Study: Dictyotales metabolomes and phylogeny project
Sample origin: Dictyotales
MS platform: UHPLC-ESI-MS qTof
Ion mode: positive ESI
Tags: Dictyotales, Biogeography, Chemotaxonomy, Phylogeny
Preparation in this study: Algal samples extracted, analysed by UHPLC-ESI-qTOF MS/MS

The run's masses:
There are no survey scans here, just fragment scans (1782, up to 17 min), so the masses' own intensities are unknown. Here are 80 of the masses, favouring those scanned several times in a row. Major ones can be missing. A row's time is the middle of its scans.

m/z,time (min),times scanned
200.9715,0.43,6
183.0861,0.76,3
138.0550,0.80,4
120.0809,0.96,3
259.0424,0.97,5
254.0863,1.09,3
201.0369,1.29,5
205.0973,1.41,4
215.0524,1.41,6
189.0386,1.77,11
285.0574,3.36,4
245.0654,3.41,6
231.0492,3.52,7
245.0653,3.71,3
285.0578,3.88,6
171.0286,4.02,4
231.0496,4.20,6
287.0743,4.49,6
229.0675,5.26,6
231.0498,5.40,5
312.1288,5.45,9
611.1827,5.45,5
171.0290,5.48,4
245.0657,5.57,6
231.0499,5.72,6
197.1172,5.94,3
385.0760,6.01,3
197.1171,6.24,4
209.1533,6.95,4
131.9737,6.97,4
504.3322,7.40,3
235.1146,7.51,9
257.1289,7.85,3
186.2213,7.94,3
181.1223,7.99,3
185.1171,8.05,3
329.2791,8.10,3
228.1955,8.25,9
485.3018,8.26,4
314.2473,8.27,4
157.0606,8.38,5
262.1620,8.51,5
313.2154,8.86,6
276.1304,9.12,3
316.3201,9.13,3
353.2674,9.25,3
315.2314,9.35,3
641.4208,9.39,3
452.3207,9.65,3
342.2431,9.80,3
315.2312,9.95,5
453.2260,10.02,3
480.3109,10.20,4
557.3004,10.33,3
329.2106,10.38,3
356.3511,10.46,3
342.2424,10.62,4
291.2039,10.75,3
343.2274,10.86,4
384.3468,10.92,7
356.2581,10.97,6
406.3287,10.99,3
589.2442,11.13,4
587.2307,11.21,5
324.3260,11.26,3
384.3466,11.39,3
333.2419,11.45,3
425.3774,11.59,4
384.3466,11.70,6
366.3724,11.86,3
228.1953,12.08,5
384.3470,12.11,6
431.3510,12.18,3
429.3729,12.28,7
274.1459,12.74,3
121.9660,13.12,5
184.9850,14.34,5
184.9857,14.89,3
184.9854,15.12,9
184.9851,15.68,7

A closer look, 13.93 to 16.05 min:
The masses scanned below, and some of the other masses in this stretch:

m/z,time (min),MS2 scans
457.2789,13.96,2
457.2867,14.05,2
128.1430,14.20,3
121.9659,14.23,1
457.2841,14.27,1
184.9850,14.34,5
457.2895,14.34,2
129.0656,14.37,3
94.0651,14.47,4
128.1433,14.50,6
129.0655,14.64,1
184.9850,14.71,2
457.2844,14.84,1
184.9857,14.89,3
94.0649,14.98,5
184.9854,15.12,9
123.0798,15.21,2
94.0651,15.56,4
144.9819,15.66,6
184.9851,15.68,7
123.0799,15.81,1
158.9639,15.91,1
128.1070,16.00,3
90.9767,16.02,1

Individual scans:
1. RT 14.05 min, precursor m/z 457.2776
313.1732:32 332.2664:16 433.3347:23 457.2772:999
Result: Tentative composition C22H42NaO8+. This scan alone may not settle the call.

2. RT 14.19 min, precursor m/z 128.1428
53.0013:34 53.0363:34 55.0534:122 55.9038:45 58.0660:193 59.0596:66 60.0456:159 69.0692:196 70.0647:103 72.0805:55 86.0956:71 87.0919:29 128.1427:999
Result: Likely formula C8H17N ([M+H]+, ion C8H18N+).
Fragment ions: 55.0534 C4H7+ loss of C4H11N | 58.0660 C3H8N+ loss of C5H10 | 69.0692 C5H9+ loss of C3H9N | 70.0647 C4H8N+ loss of C4H10 | 72.0805 C4H10N+ loss of C4H8 | 86.0956 C5H12N+ loss of C3H6 | 128.1427 C8H18N+ (precursor)

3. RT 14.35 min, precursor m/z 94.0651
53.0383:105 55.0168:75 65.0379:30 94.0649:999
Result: Ion formula C6H8N+; adduct and structure open.
Fragment ions: 53.0383 C4H5+ loss of C2H3N | 65.0379 C5H5+ loss of CH3N | 94.0649 C6H8N+ (precursor)

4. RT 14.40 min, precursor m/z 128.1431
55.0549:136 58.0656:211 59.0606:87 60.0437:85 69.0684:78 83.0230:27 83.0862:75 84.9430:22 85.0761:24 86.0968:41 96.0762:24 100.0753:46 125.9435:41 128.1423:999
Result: Likely formula C8H17N ([M+H]+, ion C8H18N+).
Fragment ions: 55.0549 C4H7+ loss of C4H11N | 58.0656 C3H8N+ loss of C5H10 | 83.0862 C6H11+ loss of C2H7N | 86.0968 C5H12N+ loss of C3H6 | 128.1423 C8H18N+ (precursor)

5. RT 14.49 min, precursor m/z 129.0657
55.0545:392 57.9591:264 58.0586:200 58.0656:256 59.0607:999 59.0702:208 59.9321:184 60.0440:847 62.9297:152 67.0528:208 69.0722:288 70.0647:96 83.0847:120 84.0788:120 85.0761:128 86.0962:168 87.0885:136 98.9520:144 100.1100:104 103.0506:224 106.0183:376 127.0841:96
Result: Likely formula C5H8N2O2 ([M+H]+, ion C5H9N2O2+).
Fragment ions: 55.0545 C4H7+ loss of CH2N2O2 | 58.0656 C3H8N+ loss of C2HNO2 | 59.0607 C2H7N2+ loss of C3H2O2 | 60.0440 C2H6NO+ loss of C3H3NO | 70.0647 C4H8N+ loss of CHNO2 | 85.0761 C4H9N2+ loss of CO2 | 103.0506 C3H7N2O2+ loss of C2H2

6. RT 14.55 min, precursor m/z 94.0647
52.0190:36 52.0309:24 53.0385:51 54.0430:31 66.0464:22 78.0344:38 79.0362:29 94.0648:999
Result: Ion formula C6H8N+; adduct and structure open.
Fragment ions: 52.0190 C3H2N+ loss of C3H6 | 53.0385 C4H5+ loss of C2H3N | 78.0344 C5H4N+ loss of CH4 | 94.0648 C6H8N+ (precursor)

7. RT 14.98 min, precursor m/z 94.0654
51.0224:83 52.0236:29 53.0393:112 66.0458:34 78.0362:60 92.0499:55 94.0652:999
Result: Ion formula C6H8N+; adduct and structure open. Likely class: Pyridines and derivatives.
Fragment ions: 51.0224 C4H3+ loss of C2H5N | 53.0393 C4H5+ loss of C2H3N | 94.0652 C6H8N+ (precursor)

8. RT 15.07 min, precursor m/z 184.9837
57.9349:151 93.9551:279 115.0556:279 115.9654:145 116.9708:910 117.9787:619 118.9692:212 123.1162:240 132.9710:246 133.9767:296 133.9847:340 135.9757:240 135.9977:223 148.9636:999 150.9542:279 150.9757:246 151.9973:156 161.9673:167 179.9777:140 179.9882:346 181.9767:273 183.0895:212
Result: Likely inorganic or metal-containing ion.

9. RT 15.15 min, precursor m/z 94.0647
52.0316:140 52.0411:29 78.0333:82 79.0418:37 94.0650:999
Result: Likely formula C6H7N ([M+H]+, ion C6H8N+).
Structure candidates for C6H7N [M+H]+, most likely first: 0.41 2-Methylpyridine, Cc1ccccn1 | 0.11 Aniline, Nc1ccccc1 | 0.11 4-Methylpyridine, Cc1ccncc1 | 0.37 none of these
Fragment ions: 78.0333 C5H4N+ loss of CH4 | 79.0418 C5H5N+• | 94.0650 C6H8N+ (precursor)

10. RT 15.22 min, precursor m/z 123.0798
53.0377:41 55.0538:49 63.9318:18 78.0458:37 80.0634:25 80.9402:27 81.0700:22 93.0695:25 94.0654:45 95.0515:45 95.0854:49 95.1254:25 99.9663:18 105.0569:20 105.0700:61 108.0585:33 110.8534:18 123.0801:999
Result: Ion formula C8H11O+; adduct and structure open.
Structure candidates for C8H10O [M+H]+, most likely first: 0.04 2,5-dimethylcyclohexa-2,4-dien-1-one, CC1=CC=C(C)C(=O)C1 | 0.04 5-propylidenecyclopent-2-en-1-one, CCC=C1CC=CC1=O | 0.04 2,3-dimethylphenol, Cc1cccc(O)c1C | 0.04 2-methylcyclohexa-1,4-diene-1-carbaldehyde, CC1=C(C=O)CC=CC1 | 0.84 none of these
Fragment ions: 53.0377 C4H5+ loss of C4H6O | 55.0538 C4H7+ loss of C4H4O | 78.0458 C6H6+• | 81.0700 C6H9+ loss of C2H2O | 93.0695 C7H9+ loss of CH2O | 95.0854 C7H11+ loss of CO | 105.0700 C8H9+ loss of H2O | 123.0801 C8H11O+ (precursor)

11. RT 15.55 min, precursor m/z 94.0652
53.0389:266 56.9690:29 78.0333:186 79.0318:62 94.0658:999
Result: Ion formula C6H8N+; adduct and structure open.
Fragment ions: 53.0389 C4H5+ loss of C2H3N | 78.0333 C5H4N+ loss of CH4 | 94.0658 C6H8N+ (precursor)

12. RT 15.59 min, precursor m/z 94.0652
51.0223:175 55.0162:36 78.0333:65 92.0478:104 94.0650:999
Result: Likely formula C6H7N ([M+H]+, ion C6H8N+).
Structure candidates for C6H7N [M+H]+, most likely first: 0.43 Aniline, Nc1ccccc1 | 0.18 3-Methylpyridine, Cc1cccnc1 | 0.15 4-Methylpyridine, Cc1ccncc1 | 0.14 2-Methylpyridine, Cc1ccccn1 | 0.10 none of these
Fragment ions: 51.0223 C4H3+ loss of C2H5N | 78.0333 C5H4N+ loss of CH4 | 94.0650 C6H8N+ (precursor)

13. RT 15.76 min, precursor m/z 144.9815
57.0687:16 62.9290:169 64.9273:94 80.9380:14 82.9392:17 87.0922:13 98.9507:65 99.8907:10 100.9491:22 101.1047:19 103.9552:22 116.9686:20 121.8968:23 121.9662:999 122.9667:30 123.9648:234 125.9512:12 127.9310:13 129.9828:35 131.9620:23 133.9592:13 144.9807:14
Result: Likely inorganic or metal-containing ion.

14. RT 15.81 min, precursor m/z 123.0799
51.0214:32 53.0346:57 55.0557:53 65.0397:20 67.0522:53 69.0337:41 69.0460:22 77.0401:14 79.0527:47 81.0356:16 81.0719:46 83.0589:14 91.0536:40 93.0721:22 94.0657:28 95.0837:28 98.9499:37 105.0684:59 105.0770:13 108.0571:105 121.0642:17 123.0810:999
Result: Ion formula C8H11O+; adduct and structure open.

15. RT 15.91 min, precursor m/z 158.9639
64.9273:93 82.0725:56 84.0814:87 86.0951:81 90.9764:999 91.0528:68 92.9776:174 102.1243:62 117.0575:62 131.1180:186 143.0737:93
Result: Likely salt cluster ion. This scan alone may not settle the call.

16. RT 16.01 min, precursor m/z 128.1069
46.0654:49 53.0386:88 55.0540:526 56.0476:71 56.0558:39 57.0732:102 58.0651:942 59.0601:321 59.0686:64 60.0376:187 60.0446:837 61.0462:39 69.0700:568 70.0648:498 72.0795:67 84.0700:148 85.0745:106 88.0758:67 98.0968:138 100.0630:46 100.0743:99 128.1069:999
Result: Likely formula C7H13NO ([M+H]+, ion C7H14NO+).
Fragment ions: 46.0654 C2H8N+ loss of C5H6O | 53.0386 C4H5+ loss of C3H9NO | 55.0540 C4H7+ loss of C3H7NO | 58.0651 C3H8N+ loss of C4H6O | 60.0446 C2H6NO+ loss of C5H8 | 69.0700 C5H9+ loss of C2H5NO | 70.0648 C4H8N+ loss of C3H6O | 88.0758 C4H10NO+ loss of C3H4 | 98.0968 C6H12N+ loss of CH2O | 128.1069 C7H14NO+ (precursor)

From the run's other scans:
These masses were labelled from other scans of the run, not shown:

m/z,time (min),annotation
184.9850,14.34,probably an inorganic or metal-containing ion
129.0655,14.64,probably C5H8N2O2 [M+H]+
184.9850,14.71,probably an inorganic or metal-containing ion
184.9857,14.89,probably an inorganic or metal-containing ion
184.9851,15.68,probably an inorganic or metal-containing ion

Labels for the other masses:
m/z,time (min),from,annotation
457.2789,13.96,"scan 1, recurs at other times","tentatively C22H42NaO8+ (perhaps background, or a peak's tail)"
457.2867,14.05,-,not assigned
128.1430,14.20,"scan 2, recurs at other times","probably C8H17N [M+H]+ (perhaps background, or a peak's tail)"
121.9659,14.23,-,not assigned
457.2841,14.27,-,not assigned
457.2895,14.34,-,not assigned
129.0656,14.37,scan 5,probably C5H8N2O2 [M+H]+
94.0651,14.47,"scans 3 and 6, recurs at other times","C6H8N+ (perhaps background, or a peak's tail)"
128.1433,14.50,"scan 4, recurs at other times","probably C8H17N [M+H]+ (perhaps background, or a peak's tail)"
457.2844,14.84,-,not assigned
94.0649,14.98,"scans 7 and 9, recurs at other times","probably C6H7N [M+H]+ (perhaps background, or a peak's tail)"
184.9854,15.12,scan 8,probably an inorganic or metal-containing ion
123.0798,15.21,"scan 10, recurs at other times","C8H11O+ (perhaps background, or a peak's tail)"
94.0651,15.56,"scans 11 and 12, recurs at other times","probably C6H7N [M+H]+ (perhaps background, or a peak's tail)"
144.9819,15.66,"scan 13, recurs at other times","probably an inorganic or metal-containing ion (perhaps background, or a peak's tail)"
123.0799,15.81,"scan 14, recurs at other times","probably C8H11O+ (perhaps background, or a peak's tail)"
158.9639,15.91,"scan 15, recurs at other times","probably a salt cluster ion (perhaps background, or a peak's tail)"
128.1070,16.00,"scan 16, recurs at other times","probably C7H13NO [M+H]+ (perhaps background, or a peak's tail)"
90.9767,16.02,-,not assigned